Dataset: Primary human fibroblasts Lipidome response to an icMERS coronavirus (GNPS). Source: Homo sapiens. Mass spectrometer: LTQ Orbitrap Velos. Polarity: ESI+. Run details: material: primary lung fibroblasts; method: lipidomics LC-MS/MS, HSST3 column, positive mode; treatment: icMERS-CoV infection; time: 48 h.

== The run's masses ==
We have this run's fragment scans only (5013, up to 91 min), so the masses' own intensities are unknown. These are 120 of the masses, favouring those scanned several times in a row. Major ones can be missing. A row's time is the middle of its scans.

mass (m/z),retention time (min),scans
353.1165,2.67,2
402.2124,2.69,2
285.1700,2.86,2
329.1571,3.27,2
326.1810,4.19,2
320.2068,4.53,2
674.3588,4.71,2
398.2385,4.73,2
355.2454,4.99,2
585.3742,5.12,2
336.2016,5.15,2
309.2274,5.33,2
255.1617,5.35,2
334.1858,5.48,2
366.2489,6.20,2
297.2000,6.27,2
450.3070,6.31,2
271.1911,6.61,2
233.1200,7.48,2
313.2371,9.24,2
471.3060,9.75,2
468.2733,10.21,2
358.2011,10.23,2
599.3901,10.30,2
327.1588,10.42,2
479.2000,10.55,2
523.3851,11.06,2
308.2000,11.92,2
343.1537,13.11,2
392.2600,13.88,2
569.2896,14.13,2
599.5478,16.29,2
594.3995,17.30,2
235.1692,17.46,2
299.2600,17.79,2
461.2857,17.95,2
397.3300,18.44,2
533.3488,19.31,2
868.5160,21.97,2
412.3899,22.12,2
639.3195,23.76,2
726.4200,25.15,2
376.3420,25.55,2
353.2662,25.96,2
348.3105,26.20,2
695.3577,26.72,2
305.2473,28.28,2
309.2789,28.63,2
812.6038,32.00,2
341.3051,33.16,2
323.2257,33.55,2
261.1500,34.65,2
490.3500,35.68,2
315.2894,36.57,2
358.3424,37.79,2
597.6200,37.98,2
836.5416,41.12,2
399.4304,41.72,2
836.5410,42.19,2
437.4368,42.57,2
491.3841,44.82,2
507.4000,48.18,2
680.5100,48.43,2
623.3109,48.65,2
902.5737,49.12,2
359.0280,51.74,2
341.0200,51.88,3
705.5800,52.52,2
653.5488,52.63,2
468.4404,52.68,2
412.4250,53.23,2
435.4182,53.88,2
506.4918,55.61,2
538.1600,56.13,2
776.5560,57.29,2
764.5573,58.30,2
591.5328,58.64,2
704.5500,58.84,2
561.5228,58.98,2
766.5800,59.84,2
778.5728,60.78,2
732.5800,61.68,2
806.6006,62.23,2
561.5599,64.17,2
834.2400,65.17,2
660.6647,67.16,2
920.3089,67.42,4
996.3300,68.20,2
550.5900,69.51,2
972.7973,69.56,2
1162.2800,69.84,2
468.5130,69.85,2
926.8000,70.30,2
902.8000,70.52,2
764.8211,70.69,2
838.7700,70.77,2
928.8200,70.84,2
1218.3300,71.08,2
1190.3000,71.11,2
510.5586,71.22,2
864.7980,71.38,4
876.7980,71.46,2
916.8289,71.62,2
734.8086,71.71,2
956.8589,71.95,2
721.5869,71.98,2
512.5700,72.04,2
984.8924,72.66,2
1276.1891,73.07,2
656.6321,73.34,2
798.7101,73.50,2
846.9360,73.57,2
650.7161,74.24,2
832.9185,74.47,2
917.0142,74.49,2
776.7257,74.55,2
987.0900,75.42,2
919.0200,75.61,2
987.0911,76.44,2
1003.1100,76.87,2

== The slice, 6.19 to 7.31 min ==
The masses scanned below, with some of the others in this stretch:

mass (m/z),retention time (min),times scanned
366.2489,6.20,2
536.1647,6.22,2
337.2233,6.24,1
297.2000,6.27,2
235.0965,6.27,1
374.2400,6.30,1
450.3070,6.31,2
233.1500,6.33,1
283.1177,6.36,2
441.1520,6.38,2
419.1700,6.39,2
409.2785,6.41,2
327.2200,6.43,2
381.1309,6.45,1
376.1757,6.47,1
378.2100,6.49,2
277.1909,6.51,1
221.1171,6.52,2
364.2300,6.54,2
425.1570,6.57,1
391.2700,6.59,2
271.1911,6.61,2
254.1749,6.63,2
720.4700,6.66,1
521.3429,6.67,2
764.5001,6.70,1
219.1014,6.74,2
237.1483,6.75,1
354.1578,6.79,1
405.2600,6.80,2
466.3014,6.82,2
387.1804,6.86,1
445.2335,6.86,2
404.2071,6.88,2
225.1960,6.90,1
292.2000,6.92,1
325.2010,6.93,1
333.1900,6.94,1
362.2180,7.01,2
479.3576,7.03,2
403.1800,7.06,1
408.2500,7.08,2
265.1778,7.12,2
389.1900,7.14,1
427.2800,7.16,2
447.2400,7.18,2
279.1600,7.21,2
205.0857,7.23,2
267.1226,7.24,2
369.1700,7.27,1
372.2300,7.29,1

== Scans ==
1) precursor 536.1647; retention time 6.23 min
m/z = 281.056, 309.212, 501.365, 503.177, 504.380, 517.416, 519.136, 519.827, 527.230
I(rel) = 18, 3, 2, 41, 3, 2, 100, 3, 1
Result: Reads as siloxane background ion. This scan alone may not settle the call. Estimated probability 0.93.

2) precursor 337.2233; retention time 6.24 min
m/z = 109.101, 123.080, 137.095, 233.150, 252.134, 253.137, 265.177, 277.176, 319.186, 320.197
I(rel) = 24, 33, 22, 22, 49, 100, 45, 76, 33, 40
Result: Neutral losses: NH3 to 320.197. Low-mass fragments fit 109.101 C8H13+. No formula scored well. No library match.

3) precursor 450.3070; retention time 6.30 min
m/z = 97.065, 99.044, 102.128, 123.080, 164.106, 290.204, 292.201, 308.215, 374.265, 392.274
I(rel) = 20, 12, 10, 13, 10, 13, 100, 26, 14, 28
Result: Low-mass fragments fit 102.128 C6H16N+. No formula scored well. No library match.

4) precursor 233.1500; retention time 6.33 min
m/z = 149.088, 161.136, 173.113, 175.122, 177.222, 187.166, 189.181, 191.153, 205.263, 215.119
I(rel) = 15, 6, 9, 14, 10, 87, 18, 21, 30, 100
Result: Tentative composition C13H22NaO2+. Another ion of the same compound would help confirm this. Much of the strong signal is not assigned to this ion.

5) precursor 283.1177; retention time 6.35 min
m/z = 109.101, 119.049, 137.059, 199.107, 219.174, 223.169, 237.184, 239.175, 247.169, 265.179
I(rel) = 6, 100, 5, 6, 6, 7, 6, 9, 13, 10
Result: Likely formula C14H18O6 ([M+H]+, ion C14H19O6+). Estimated probability 0.80.
Peak assignments: 137.059 = C8H9O2+; 119.049 = C8H7O+; 109.101 = C8H13+

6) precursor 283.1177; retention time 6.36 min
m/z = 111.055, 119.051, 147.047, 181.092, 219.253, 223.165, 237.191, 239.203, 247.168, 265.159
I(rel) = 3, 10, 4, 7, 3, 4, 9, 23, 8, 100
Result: Tentative composition C14H19O6+. This scan alone may not settle the call. Much of the strong signal is not assigned to this ion.

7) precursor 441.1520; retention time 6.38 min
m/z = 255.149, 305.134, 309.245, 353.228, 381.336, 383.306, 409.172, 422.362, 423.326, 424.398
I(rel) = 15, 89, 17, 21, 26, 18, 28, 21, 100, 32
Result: The ion is C22H26NaO8+. This scan alone may not settle the call.

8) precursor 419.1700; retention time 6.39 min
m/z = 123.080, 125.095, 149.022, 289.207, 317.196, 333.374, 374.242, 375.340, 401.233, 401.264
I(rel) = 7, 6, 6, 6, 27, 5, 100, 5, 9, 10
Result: The ion is C22H27O8+. Another ion of the same compound would help confirm this.

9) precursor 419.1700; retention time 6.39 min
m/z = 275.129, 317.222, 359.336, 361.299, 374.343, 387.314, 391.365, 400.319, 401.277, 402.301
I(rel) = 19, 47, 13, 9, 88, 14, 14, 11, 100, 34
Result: The ion is C22H27O8+. Another ion of the same compound would help confirm this. Much of the strong signal is not assigned to this ion.

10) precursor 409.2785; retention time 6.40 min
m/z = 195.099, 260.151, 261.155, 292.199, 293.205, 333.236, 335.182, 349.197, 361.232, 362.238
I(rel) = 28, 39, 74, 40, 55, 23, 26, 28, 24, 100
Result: No formula scored well. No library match.

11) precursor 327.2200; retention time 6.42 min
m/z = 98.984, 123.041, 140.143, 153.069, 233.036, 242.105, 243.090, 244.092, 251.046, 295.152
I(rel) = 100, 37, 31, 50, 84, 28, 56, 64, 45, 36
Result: Low-mass fragments fit 140.143 C9H18N+. No formula scored well. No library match.

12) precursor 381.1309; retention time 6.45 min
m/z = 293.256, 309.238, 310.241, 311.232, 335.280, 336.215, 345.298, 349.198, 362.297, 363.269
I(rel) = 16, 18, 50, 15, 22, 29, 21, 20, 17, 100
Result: Tentative composition C20H22NaO6+. Another ion of the same compound would help confirm this.

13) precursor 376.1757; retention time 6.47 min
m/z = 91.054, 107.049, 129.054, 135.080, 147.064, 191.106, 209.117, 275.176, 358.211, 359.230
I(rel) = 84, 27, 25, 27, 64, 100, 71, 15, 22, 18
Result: Tentative composition C20H26NO6+. Estimated probability 0.62.
Peak assignments: 209.117 = C12H17O3+; 191.106 = C12H15O2+; 147.064 = C6H11O4+; 135.080 = C9H11O+; 129.054 = C6H9O3+; 107.049 = C7H7O+; 91.054 = C7H7+
Candidates for C20H22O6 [M+NH4]+, with the chance of each: OCC1OC(c2ccccc2)OC2C(CO)OC(c3ccccc3)OC12: 0.06; OCC(O)C1OC(c2ccccc2)OC2COC(c3ccccc3)OC21: 0.06; OC1COC(c2ccccc2)OC1C1OC(c2ccccc2)OCC1O: 0.05; not listed: 0.83

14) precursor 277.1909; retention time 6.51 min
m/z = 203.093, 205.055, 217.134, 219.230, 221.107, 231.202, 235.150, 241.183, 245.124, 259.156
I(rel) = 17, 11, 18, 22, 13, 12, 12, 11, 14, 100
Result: Tentative composition C16H25N2O2+. This scan alone may not settle the call. Estimated probability 0.84.
Peak assignments: 217.134 = C13H17N2O+

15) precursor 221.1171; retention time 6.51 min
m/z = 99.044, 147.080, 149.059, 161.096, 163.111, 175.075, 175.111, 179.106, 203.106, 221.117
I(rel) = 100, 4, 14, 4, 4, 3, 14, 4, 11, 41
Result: The ion is C13H17O3+. Estimated probability 1.00.
Peak assignments: 221.117 = precursor; 203.106 = C13H15O2+; 175.111 = C12H15O+; 163.111 = C11H15O+; 149.059 = C9H9O2+; 147.080 = C10H11O+; 99.044 = C5H7O2+

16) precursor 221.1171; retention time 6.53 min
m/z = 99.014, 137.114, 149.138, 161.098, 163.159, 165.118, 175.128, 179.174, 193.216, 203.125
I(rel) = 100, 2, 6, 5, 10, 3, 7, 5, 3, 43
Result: The ion is C13H17O3+. This scan alone may not settle the call. Much of the strong signal is not assigned to this ion.

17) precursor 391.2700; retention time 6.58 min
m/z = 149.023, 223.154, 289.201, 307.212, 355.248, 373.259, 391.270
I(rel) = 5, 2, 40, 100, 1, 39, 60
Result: Likely formula C21H34N4O3 ([M+H]+, ion C21H35N4O3+). Estimated probability 0.93.
Peak assignments: 391.270 = precursor; 373.259 = C21H33N4O2+; 307.212 = C16H27N4O2+; 289.201 = C16H25N4O+; 149.023 = C8H5O3+
Candidates for C21H34N4O3 [M+H]+, with the chance of each: CCCCC(=O)Nc1cc(NC(=O)CCCC)c(NC(=O)CCCC)cc1N (in silico): 0.13; CC(C)(C)C(=O)Nc1cc(NC(=O)C(C)(C)C)c(NC(=O)C(C)(C)C)cc1N (in silico): 0.05; not listed: 0.82

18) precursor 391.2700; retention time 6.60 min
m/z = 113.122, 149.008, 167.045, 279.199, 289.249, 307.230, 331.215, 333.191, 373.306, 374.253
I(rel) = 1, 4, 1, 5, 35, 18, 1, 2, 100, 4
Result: The ion is C21H35N4O3+. This scan alone may not settle the call. Much of the strong signal is not assigned to this ion.

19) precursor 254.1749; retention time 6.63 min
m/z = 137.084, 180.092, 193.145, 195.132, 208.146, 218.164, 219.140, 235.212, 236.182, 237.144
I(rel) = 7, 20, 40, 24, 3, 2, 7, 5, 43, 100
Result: Tentative composition C14H24NO3+. Much of the strong signal is not assigned to this ion.

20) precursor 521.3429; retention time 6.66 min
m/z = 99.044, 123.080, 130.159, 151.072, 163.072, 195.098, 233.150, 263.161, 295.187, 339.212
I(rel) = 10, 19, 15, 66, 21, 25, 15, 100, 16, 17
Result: Low-mass fragments fit 130.159 C8H20N+. Formula candidates: C25H49N2O9+, score 0.11. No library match.

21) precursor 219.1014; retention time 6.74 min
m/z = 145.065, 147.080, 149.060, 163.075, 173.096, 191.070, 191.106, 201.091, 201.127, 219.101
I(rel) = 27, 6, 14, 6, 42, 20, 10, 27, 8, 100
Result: The ion is C13H15O3+. Estimated probability 1.00.
Peak assignments: 219.101 = precursor; 201.091 = C13H13O2+; 191.106 = C12H15O2+; 191.070 = C11H11O3+; 173.096 = C12H13O+; 163.075 = C10H11O2+; 149.060 = C9H9O2+; 147.080 = C10H11O+; 145.065 = C10H9O+

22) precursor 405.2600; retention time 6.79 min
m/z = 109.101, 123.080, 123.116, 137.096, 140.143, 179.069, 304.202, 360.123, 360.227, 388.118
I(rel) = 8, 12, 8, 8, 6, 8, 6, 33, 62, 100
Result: Tentative composition C22H38NaO5+. The call may need more than this one scan.

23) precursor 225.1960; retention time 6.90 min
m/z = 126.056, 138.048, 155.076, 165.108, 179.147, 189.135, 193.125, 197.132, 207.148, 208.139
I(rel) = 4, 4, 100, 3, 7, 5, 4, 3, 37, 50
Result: The ion is C13H25N2O+. This scan alone may not settle the call. Much of the strong signal is not assigned to this ion.

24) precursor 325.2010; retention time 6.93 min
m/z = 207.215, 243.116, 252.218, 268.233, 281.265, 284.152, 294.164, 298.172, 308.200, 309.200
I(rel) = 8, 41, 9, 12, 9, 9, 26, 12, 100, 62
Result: Tentative composition C18H29O5+. This scan alone may not settle the call. Much of the strong signal is not assigned to this ion.

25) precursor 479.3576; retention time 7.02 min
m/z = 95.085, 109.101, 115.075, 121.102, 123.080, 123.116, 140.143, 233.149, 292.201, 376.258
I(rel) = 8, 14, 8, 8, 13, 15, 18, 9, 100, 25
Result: Low-mass fragments fit 140.143 C9H18N+, 123.116 C9H15+, 121.102 C9H13+, 109.101 C8H13+, 95.085 C7H11+. No formula scored well. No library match.

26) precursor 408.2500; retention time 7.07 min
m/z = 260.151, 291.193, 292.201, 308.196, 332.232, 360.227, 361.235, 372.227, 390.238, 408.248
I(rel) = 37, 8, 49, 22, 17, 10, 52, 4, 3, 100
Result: Formula candidates: C21H34N3O5+, score 0.25. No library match.

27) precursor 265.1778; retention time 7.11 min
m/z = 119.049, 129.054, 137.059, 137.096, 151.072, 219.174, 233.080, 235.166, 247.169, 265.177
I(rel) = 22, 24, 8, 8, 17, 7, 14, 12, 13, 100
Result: The ion is C16H25O3+. Estimated probability 1.00.
Peak assignments: 265.177 = precursor; 247.169 = C16H23O2+; 219.174 = C15H23O+; 137.096 = C9H13O+; 137.059 = C8H9O2+; 129.054 = C6H9O3+; 119.049 = C8H7O+

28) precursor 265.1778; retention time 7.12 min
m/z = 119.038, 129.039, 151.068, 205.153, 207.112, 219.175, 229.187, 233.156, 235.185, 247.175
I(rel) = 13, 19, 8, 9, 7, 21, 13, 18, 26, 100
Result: The ion is C16H25O3+. This scan alone may not settle the call. Much of the strong signal is not assigned to this ion.

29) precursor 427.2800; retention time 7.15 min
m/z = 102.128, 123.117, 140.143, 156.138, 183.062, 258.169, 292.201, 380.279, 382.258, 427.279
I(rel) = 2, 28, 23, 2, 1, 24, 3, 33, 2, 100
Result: Low-mass fragments fit 140.143 C9H18N+, 123.117 C9H15+, 102.128 C6H16N+. Formula candidates: C22H39N2O6+, score 0.28. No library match.

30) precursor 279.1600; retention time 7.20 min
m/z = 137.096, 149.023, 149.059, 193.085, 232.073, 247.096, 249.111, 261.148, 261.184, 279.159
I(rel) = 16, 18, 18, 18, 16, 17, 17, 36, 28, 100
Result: Tentative composition C16H23O4+. Estimated probability 0.61.
Peak assignments: 279.159 = precursor; 261.148 = C16H21O3+; 249.111 = C14H17O4+; 193.085 = C11H13O3+; 149.059 = C9H9O2+; 149.023 = C8H5O3+; 137.096 = C9H13O+

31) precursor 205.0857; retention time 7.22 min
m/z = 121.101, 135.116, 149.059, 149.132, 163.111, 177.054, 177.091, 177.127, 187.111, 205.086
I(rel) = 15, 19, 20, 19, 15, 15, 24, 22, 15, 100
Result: Tentative composition C12H13O3+. Estimated probability 0.62.
Peak assignments: 205.086 = precursor; 177.091 = C11H13O2+; 177.054 = C10H9O3+; 149.059 = C9H9O2+; 121.101 = C9H13+
Candidates for C12H14O4 [M+H-H2O]+, with the chance of each: 4-(4-ethoxyphenyl)-4-oxobutanoic acid, CCOc1ccc(C(=O)CCC(=O)O)cc1: 0.17; not listed: 0.83

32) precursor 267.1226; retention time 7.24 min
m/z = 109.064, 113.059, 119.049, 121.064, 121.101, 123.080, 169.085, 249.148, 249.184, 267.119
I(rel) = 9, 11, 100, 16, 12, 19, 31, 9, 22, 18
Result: Tentative composition C14H19O5+. Estimated probability 0.59.
Peak assignments: 267.119 = precursor; 169.085 = C9H13O3+; 123.080 = C8H11O+; 121.101 = C9H13+; 121.064 = C8H9O+; 119.049 = C8H7O+; 113.059 = C6H9O2+; 109.064 = C7H9O+

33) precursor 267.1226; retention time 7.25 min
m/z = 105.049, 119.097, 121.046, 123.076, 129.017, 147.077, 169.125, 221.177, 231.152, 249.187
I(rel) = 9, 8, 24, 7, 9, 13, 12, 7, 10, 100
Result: Tentative composition C14H19O5+. This scan alone may not settle the call. Much of the strong signal is not assigned to this ion.

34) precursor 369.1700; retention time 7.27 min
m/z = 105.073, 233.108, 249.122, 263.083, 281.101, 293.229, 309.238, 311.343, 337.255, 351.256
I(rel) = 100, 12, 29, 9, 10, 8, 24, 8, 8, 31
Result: The ion is C22H25O5+. This scan alone may not settle the call. Much of the strong signal is not assigned to this ion.

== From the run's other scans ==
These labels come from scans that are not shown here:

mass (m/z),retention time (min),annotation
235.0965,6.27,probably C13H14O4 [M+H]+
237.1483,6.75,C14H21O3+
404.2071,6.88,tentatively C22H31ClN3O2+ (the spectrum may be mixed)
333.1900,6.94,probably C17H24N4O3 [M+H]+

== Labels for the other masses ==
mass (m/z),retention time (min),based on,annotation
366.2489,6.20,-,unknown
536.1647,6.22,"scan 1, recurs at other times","probably a siloxane background ion (perhaps background, or a peak's tail)"
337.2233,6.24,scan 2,unknown
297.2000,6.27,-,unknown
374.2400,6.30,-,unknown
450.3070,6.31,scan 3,unknown
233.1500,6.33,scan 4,tentatively C13H22NaO2+ (the spectrum may be mixed)
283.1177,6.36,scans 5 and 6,probably C14H18O6 [M+H]+
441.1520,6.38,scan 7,probably C22H26NaO8+
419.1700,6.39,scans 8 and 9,probably C22H27O8+
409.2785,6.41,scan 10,unknown
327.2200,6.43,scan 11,unknown
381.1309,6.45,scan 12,tentatively C20H22NaO6+
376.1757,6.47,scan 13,tentatively C20H26NO6+
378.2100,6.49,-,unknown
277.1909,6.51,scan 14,tentatively C16H25N2O2+
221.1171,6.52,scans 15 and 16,C13H17O3+
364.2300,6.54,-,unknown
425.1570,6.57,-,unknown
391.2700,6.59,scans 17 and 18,probably C21H34N4O3 [M+H]+
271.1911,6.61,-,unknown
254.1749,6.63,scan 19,tentatively C14H24NO3+ (the spectrum may be mixed)
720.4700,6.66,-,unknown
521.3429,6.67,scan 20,unknown
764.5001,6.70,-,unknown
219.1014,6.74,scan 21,C13H15O3+
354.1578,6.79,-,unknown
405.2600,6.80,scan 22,tentatively C22H38NaO5+
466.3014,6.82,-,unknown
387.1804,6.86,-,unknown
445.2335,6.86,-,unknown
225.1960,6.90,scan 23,probably C13H25N2O+ (the spectrum may be mixed)
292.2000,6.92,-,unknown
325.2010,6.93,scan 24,tentatively C18H29O5+ (the spectrum may be mixed)
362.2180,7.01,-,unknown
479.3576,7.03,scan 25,unknown
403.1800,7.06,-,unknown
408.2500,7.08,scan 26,unknown
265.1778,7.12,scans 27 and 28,C16H25O3+
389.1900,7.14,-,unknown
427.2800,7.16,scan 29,unknown
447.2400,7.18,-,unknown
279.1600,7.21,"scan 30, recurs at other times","tentatively C16H23O4+ (perhaps background, or a peak's tail)"
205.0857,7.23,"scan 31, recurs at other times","tentatively C12H13O3+ (perhaps background, or a peak's tail)"
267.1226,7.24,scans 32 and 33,tentatively C14H19O5+
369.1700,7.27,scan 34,probably C22H25O5+ (the spectrum may be mixed)
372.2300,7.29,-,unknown